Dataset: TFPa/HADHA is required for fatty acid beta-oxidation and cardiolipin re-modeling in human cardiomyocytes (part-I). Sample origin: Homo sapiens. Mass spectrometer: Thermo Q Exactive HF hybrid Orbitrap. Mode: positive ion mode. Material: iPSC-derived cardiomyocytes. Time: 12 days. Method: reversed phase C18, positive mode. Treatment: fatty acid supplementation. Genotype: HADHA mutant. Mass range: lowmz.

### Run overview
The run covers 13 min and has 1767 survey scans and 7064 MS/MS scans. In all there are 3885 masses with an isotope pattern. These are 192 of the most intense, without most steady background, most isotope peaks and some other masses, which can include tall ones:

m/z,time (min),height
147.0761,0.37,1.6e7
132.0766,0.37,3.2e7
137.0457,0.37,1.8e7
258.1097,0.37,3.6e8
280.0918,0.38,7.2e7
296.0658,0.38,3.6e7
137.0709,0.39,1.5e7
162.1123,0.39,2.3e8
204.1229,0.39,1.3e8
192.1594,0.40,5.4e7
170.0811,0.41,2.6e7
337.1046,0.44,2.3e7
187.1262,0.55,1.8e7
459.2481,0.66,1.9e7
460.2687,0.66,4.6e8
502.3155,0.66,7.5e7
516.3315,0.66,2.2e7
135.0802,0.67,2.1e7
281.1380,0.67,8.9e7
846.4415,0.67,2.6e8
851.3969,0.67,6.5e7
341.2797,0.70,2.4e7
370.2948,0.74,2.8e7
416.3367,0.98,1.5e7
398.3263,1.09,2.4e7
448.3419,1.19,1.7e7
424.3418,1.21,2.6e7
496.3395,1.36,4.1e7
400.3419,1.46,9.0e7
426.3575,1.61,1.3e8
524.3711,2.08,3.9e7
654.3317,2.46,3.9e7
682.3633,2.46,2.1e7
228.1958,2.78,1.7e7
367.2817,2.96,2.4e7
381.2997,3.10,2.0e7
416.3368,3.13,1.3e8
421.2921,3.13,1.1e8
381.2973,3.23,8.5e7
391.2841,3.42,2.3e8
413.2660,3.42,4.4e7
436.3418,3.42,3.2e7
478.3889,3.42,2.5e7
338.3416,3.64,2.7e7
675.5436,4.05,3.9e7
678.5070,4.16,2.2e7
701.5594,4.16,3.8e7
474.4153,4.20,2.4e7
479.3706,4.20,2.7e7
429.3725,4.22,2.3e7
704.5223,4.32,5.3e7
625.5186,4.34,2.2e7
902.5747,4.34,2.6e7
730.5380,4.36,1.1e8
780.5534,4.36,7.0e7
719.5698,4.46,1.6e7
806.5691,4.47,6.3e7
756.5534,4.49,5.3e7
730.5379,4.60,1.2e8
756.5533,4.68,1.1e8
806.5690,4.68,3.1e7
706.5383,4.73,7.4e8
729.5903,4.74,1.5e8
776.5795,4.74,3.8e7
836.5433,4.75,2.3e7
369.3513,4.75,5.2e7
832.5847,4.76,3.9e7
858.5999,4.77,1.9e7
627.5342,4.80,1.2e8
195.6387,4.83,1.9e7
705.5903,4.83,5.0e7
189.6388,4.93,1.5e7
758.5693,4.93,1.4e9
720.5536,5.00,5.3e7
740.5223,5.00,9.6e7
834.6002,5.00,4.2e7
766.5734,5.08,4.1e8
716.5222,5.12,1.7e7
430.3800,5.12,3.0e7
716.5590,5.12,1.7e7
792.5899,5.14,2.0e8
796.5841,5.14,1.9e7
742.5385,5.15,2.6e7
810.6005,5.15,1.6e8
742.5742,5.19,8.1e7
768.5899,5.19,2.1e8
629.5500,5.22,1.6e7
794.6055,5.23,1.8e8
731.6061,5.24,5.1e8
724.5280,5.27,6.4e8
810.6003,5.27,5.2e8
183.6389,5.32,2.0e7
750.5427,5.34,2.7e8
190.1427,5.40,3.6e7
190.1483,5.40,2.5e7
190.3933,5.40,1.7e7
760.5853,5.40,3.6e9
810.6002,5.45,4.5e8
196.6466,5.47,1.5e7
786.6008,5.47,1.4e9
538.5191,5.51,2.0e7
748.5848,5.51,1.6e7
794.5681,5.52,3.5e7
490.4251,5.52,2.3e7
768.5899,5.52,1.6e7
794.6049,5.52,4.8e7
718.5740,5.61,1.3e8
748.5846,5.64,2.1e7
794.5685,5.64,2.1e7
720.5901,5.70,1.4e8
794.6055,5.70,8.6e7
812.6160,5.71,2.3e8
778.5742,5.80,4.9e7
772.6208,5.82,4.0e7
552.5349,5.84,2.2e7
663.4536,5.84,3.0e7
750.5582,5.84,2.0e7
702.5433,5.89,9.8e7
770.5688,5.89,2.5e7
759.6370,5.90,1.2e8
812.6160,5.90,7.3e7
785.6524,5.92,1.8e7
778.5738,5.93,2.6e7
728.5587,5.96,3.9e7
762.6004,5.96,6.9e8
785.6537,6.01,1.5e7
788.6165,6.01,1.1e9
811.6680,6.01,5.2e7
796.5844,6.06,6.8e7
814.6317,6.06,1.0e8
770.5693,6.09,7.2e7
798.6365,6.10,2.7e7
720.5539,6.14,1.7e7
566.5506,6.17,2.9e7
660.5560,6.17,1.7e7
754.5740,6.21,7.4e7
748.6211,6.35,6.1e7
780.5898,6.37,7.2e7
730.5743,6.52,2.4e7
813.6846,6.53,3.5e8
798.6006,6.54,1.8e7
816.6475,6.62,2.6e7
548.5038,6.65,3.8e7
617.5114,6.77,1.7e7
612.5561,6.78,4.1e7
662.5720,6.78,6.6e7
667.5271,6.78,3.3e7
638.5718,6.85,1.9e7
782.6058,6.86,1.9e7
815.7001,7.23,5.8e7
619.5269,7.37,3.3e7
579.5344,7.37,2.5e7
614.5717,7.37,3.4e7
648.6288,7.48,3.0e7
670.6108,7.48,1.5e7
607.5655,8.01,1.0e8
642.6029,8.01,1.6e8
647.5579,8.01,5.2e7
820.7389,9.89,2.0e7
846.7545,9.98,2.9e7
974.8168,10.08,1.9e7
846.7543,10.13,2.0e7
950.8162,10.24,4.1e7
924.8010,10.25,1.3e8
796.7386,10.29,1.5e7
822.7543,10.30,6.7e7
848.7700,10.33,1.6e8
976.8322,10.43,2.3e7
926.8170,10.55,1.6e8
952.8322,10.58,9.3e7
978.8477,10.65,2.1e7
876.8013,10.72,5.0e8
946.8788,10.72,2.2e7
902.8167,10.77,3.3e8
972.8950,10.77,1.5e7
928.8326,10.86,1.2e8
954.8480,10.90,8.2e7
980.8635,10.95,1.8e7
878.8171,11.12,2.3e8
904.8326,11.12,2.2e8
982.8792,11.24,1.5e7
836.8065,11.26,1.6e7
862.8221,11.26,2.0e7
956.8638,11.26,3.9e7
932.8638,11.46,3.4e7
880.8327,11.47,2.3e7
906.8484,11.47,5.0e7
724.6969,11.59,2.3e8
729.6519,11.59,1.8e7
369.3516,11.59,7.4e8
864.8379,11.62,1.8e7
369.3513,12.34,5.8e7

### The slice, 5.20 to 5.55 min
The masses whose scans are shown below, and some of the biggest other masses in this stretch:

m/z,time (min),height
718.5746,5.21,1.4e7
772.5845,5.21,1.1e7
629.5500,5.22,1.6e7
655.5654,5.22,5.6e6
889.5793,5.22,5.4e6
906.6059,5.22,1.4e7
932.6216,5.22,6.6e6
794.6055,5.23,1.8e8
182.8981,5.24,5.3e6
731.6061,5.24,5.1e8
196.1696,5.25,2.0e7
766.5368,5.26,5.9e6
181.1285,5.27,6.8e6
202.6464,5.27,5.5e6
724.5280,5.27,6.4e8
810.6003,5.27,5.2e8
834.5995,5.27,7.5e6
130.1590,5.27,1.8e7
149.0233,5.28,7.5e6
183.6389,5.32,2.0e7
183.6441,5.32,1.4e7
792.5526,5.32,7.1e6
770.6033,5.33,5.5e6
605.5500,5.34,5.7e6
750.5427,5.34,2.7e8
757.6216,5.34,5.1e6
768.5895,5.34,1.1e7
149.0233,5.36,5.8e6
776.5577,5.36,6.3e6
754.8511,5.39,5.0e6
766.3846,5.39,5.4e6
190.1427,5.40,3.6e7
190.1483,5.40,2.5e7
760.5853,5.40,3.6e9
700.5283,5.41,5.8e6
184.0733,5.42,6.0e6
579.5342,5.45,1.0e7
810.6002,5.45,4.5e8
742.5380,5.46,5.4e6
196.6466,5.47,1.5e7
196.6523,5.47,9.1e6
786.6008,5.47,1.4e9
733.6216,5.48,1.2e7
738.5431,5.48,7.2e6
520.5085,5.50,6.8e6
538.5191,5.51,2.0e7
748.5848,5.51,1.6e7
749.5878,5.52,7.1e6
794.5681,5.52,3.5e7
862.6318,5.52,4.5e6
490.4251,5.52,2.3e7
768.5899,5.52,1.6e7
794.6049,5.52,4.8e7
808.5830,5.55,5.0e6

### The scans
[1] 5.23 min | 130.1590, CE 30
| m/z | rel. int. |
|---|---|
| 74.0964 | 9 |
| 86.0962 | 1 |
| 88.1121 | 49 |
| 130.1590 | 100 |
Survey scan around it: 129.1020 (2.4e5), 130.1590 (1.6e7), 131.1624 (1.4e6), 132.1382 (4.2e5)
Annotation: The ion is C8H20N+.
Assigned peaks:
  130.1590 precursor
  88.1121 C5H14N+ loss of C3H6
  74.0964 C4H12N+ loss of C4H8

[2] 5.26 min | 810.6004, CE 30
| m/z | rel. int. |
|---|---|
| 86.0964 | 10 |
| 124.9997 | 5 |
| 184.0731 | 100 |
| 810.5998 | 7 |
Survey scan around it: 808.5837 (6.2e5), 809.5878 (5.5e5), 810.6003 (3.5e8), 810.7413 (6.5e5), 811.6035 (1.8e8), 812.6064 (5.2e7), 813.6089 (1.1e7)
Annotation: C46H85NO8P+; most likely C46H84NO8P as [M+H]+. No structure assigned.
Assigned peaks:
  810.5998 precursor
  184.0731 C5H15NO4P+
  124.9997 C2H6O4P+
  86.0964 C5H12N+

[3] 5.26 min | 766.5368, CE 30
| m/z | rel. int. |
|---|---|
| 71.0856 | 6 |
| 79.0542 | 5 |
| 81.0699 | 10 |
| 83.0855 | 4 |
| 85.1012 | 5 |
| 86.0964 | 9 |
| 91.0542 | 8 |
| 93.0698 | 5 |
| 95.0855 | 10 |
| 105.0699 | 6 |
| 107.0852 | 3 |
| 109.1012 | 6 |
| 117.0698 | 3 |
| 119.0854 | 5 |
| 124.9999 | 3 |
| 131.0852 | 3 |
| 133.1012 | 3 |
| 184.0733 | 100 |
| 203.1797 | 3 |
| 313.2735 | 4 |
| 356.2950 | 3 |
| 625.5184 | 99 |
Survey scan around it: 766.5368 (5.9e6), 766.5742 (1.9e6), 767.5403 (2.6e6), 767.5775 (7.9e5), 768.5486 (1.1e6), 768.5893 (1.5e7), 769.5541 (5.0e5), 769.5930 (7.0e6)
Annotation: The ion is C43H77NO8P+.
Assigned peaks:
  625.5184 C41H69O4+
  184.0733 C5H15NO4P+
  119.0854 C9H11+
  109.1012 C8H13+
  105.0699 C8H9+
  95.0855 C7H11+
  93.0698 C7H9+
  91.0542 C7H7+
  86.0964 C5H12N+
  85.1012 C6H13+
  83.0855 C6H11+
  81.0699 C6H9+
  79.0542 C6H7+
  71.0856 C5H11+

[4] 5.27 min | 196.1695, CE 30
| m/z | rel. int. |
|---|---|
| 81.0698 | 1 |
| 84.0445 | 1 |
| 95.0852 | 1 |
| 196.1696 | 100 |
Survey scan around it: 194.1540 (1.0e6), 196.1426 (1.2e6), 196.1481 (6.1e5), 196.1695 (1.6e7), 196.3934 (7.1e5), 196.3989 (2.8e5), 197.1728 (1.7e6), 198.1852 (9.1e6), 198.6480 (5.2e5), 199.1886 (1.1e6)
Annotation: The ion is C12H22NO+.
Assigned peaks:
  196.1696 precursor
  95.0852 C7H11+
  84.0445 C4H6NO+
  81.0698 C6H9+

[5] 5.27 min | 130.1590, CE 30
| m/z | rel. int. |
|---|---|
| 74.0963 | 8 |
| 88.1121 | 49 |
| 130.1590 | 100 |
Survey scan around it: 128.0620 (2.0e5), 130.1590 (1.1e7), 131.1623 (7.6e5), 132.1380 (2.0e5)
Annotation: The ion is C8H20N+. Class: Organonitrogen compounds.
Assigned peaks:
  130.1590 precursor
  88.1121 C5H14N+ loss of C3H6
  74.0963 C4H12N+ loss of C4H8

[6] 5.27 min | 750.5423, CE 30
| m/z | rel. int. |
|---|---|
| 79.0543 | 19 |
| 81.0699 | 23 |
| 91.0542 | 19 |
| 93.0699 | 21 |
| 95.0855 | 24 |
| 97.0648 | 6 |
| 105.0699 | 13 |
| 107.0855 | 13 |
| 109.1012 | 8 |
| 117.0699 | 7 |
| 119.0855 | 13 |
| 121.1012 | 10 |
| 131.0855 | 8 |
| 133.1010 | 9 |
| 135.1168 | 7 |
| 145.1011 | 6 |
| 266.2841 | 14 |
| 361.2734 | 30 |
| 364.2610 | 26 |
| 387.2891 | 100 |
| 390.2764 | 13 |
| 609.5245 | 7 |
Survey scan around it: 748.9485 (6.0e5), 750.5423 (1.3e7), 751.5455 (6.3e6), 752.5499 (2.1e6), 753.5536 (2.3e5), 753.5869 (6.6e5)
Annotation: Lipid PE O-38:6 (C43H76NO7P, [M+H]+); chains and positions are not fixed.
Assigned peaks:
  609.5245 C41H69O3+
  390.2764 C20H41NO4P+
  387.2891 C25H39O3+
  364.2610 C18H39NO4P+
  361.2734 C23H37O3+
  266.2841 C18H36N+
  145.1011 C11H13+
  135.1168 C10H15+
  133.1010 C10H13+
  131.0855 C10H11+
  121.1012 C9H13+
  119.0855 C9H11+
  117.0699 C9H9+
  109.1012 C8H13+
  107.0855 C8H11+
  105.0699 C8H9+
  97.0648 C6H9O+
  95.0855 C7H11+
  93.0699 C7H9+
  91.0542 C7H7+
  81.0699 C6H9+
  79.0543 C6H7+

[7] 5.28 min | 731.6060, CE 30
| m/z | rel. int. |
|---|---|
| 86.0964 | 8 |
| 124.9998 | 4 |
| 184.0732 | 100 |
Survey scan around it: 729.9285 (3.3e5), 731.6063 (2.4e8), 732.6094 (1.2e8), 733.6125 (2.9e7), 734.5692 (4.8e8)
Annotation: The ion is C41H84N2O6P+.
Assigned peaks:
  184.0732 C5H15NO4P+
  124.9998 C2H6O4P+
  86.0964 C5H12N+

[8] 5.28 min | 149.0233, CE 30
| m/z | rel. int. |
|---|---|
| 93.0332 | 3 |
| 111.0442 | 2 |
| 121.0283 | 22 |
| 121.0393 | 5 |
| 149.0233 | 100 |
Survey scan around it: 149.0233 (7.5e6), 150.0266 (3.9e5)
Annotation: The ion is C8H5O3+. Possibly formed in the source.
Assigned peaks:
  149.0233 precursor
  121.0283 C7H5O2+ loss of CO
  93.0332 C6H5O+ loss of C2O2

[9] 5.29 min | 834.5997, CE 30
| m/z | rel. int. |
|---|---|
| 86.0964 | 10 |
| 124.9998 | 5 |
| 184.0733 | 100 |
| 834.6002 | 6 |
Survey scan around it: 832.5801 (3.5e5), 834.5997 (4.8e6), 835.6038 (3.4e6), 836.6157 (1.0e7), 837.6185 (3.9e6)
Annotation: C48H85NO8P+; most likely C48H84NO8P as [M+H]+. No structure assigned. Class: Glycerophospholipids.
Assigned peaks:
  834.6002 precursor
  184.0733 C5H15NO4P+
  124.9998 C2H6O4P+
  86.0964 C5H12N+

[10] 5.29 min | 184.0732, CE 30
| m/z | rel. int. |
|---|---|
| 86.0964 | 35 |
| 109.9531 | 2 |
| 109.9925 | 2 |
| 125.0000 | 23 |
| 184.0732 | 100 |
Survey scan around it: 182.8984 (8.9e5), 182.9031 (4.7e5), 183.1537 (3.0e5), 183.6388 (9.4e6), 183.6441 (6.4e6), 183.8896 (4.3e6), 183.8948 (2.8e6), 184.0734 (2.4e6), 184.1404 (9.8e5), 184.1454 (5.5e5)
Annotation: The ion is C5H15NO4P+. Class: Organic phosphoric acids and derivatives. Possibly formed in the source.
Assigned peaks:
  184.0732 precursor
  125.0000 C2H6O4P+ loss of C3H9N
  86.0964 C5H12N+ loss of H3PO4

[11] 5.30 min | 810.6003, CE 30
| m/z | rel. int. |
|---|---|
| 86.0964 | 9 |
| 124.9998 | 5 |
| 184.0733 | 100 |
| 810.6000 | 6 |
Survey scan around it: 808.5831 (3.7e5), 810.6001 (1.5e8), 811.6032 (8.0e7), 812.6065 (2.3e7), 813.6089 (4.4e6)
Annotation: C46H85NO8P+; most likely C46H84NO8P as [M+H]+. No structure assigned. Class: Glycerophospholipids.
Assigned peaks:
  810.6000 precursor
  184.0733 C5H15NO4P+
  124.9998 C2H6O4P+
  86.0964 C5H12N+

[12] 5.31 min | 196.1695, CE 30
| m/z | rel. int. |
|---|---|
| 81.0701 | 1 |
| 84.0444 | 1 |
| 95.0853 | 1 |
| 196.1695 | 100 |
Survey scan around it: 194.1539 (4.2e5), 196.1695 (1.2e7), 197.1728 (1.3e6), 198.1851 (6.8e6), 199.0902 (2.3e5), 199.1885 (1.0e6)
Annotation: The ion is C12H22NO+.
Assigned peaks:
  196.1695 precursor
  95.0853 C7H11+
  84.0444 C4H6NO+
  81.0701 C6H9+

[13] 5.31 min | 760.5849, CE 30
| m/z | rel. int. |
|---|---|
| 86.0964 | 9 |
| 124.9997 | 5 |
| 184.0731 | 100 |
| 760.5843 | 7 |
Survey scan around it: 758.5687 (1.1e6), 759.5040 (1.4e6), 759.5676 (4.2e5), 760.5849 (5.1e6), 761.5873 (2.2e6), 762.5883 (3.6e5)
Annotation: C42H83NO8P+; most likely C42H82NO8P as [M+H]+. No structure assigned. Class: Glycerophospholipids.
Assigned peaks:
  760.5843 precursor
  184.0731 C5H15NO4P+
  124.9997 C2H6O4P+
  86.0964 C5H12N+

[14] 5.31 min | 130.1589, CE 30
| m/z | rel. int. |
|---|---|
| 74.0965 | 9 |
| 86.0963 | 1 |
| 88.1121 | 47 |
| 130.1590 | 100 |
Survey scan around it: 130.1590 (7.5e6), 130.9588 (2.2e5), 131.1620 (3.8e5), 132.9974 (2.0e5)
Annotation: The ion is C8H20N+.
Assigned peaks:
  130.1590 precursor
  88.1121 C5H14N+ loss of C3H6
  74.0965 C4H12N+ loss of C4H8

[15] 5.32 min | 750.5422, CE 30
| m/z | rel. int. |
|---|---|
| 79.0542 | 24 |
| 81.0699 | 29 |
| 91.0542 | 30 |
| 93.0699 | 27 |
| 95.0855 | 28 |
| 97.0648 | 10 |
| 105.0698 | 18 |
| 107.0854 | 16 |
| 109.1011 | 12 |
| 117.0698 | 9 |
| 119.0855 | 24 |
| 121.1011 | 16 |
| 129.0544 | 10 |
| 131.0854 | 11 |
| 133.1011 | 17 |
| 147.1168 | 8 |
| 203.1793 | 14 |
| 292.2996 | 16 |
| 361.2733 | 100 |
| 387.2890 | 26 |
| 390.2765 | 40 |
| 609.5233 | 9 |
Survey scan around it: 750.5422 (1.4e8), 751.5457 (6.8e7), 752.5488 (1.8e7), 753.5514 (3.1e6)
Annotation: C43H76NO7P, [M+H]+: PE O-38:6 or an isomer (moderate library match). Only the total of carbons and double bonds is known.
Assigned peaks:
  390.2765 C20H41NO4P+
  387.2890 C25H39O3+
  361.2733 C23H37O3+
  292.2996 C20H38N+
  203.1793 C15H23+
  147.1168 C11H15+
  133.1011 C10H13+
  131.0854 C10H11+
  129.0544 C6H9O3+
  121.1011 C9H13+
  119.0855 C9H11+
  117.0698 C9H9+
  109.1011 C8H13+
  107.0854 C8H11+
  105.0698 C8H9+
  97.0648 C6H9O+
  95.0855 C7H11+
  93.0699 C7H9+
  91.0542 C7H7+
  81.0699 C6H9+
  79.0542 C6H7+

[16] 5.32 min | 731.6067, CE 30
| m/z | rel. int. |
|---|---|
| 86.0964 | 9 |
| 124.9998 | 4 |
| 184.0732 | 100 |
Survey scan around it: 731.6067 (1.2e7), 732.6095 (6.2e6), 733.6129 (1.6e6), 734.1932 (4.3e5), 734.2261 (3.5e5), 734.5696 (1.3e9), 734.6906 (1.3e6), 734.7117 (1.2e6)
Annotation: The ion is C41H84N2O6P+.
Assigned peaks:
  184.0732 C5H15NO4P+
  124.9998 C2H6O4P+
  86.0964 C5H12N+

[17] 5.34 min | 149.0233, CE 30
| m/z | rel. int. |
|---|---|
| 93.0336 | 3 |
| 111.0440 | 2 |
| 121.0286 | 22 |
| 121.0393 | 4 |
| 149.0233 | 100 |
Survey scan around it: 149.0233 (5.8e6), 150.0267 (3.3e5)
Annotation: The ion is C8H5O3+.
Assigned peaks:
  149.0233 precursor
  121.0286 C7H5O2+ loss of CO
  93.0336 C6H5O+ loss of C2O2

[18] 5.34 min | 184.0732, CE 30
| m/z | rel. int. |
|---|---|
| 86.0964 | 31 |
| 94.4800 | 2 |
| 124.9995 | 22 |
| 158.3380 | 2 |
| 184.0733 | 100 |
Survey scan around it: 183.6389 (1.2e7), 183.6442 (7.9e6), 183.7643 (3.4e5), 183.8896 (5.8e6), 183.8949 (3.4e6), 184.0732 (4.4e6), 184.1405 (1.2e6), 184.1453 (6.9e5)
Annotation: Comes out with scan 13, whose fragments include this mass, so it may be a piece broken off in the ion source. Without that clue: The ion is C5H15NO4P+. Possibly formed in the source. The spectrum may be mixed.
Assigned peaks:
  184.0733 precursor
  124.9995 C2H6O4P+ loss of C3H9N
  86.0964 C5H12N+ loss of H3PO4

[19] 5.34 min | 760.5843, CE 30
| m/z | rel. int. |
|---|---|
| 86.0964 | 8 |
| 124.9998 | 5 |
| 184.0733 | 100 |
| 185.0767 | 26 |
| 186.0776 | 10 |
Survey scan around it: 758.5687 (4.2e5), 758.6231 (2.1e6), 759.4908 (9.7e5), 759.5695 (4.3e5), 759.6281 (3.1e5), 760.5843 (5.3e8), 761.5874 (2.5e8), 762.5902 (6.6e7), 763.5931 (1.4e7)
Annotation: Level 3: PC 34:1 | C42H82NO8P | [M+H]+.
Assigned peaks:
  184.0733 C5H15NO4P+
  124.9998 C2H6O4P+
  86.0964 C5H12N+

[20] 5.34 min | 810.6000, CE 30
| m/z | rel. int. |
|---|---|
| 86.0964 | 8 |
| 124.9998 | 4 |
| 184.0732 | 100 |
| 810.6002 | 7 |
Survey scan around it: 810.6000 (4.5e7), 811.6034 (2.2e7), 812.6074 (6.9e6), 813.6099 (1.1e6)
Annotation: C46H85NO8P+; most likely C46H84NO8P as [M+H]+. No structure assigned.
Assigned peaks:
  810.6002 precursor
  184.0732 C5H15NO4P+
  86.0964 C5H12N+

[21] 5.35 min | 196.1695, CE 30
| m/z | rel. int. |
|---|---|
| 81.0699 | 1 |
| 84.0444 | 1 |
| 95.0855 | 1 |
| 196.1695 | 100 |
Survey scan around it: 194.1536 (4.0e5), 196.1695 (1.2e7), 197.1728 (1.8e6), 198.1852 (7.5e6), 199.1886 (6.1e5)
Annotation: The ion is C12H22NO+.
Assigned peaks:
  196.1695 precursor
  95.0855 C7H11+
  84.0444 C4H6NO+
  81.0699 C6H9+

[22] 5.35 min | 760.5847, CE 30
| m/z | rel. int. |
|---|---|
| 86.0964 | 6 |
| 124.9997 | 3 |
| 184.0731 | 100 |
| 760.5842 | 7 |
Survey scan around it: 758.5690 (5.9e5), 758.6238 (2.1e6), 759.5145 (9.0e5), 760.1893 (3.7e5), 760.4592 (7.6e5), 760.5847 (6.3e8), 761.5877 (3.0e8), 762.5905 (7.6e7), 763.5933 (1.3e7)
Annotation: C42H83NO8P+; most likely C42H82NO8P as [M+H]+. No structure assigned.
Assigned peaks:
  760.5842 precursor
  184.0731 C5H15NO4P+
  86.0964 C5H12N+

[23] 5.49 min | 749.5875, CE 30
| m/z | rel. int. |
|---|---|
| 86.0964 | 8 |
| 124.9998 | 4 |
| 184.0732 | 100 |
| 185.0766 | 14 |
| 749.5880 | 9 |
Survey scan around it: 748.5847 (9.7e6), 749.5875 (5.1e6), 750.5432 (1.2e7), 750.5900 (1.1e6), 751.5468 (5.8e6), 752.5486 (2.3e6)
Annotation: Lipid PC 33:0 (C41H82NO8P, [M+H]+); chains and positions are not fixed. What was isolated is the M+1 isotope of that ion.

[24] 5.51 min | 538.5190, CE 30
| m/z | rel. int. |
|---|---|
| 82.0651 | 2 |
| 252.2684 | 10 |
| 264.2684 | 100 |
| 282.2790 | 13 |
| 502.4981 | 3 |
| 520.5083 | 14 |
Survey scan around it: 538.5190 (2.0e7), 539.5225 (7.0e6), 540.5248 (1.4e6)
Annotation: Cer 18:1;O2/16:0, C34H67NO3, [M+H]+; ceramide by its class-specific fragments. Double-bond positions are not determined.
Assigned peaks:
  520.5083 C34H66NO2+ loss of H2O
  282.2790 C18H36NO+
  264.2684 C18H34N+
  252.2684 C17H34N+

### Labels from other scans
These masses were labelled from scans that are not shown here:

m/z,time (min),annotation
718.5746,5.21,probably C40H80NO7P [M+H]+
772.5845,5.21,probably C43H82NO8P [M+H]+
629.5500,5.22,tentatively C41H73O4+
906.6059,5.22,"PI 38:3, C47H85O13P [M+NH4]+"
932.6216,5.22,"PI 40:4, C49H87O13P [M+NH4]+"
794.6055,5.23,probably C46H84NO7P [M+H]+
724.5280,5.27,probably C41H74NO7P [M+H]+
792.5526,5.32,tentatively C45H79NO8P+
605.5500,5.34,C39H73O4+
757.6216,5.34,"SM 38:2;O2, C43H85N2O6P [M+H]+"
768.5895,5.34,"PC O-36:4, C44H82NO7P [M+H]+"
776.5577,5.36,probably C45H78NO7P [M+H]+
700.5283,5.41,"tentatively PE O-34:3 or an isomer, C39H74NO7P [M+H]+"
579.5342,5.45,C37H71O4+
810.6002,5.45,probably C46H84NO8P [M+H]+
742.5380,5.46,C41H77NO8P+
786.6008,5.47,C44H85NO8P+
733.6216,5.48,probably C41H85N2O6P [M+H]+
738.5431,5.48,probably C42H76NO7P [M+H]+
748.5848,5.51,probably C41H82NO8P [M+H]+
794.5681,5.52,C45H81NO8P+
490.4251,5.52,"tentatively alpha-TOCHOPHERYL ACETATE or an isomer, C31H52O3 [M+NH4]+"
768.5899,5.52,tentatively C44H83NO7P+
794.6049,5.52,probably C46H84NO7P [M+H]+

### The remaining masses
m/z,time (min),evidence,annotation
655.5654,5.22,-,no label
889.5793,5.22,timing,probably [M+H]+ of the molecule that gives 906.6059 (PI 38:3)
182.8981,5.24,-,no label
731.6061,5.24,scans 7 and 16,C41H84N2O6P+
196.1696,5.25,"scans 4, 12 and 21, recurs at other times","C12H22NO+ (perhaps background, or a peak's tail)"
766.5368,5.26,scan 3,C43H77NO8P+
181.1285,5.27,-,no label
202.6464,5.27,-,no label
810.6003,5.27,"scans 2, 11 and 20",probably C46H84NO8P [M+H]+
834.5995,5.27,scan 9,probably C48H84NO8P [M+H]+
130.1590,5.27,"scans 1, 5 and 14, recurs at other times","C8H20N+ (perhaps background, or a peak's tail)"
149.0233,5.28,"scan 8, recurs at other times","C8H5O3+ (perhaps background, or a peak's tail)"
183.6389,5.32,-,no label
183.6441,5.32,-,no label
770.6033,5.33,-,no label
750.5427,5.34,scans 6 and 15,"PE O-38:6, C43H76NO7P [M+H]+"
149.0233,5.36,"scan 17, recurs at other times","C8H5O3+ (perhaps background, or a peak's tail)"
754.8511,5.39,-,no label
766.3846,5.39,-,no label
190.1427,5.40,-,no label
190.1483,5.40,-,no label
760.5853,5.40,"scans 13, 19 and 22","PC 34:1, C42H82NO8P [M+H]+"
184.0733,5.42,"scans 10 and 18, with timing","C5H15NO4P+, probably an in-source fragment of the molecule that gives 760.5853 (PC 34:1)"
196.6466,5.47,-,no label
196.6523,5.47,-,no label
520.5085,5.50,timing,probably [M+H-H2O]+ of the molecule that gives 538.5191 (Cer 18:1;O2/16:0)
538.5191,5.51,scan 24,"Cer 18:1;O2/16:0, C34H67NO3 [M+H]+"
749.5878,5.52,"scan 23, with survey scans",probably an isotope peak of 748.5848
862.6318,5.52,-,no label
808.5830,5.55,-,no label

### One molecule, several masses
- At 5.22 min, 2 masses probably come from one molecule, PI 38:3 (C47H85O13P): 906.6059 [M+NH4]+ and 889.5793 [M+H]+.
- At 5.40 min, 2 masses probably come from one molecule, PC 34:1 (C42H82NO8P): 760.5853 [M+H]+ and 184.0733 fragment.
- At 5.51 min, 2 masses probably come from one molecule, Cer 18:1;O2/16:0 (C34H67NO3): 538.5191 [M+H]+ and 520.5085 [M+H-H2O]+.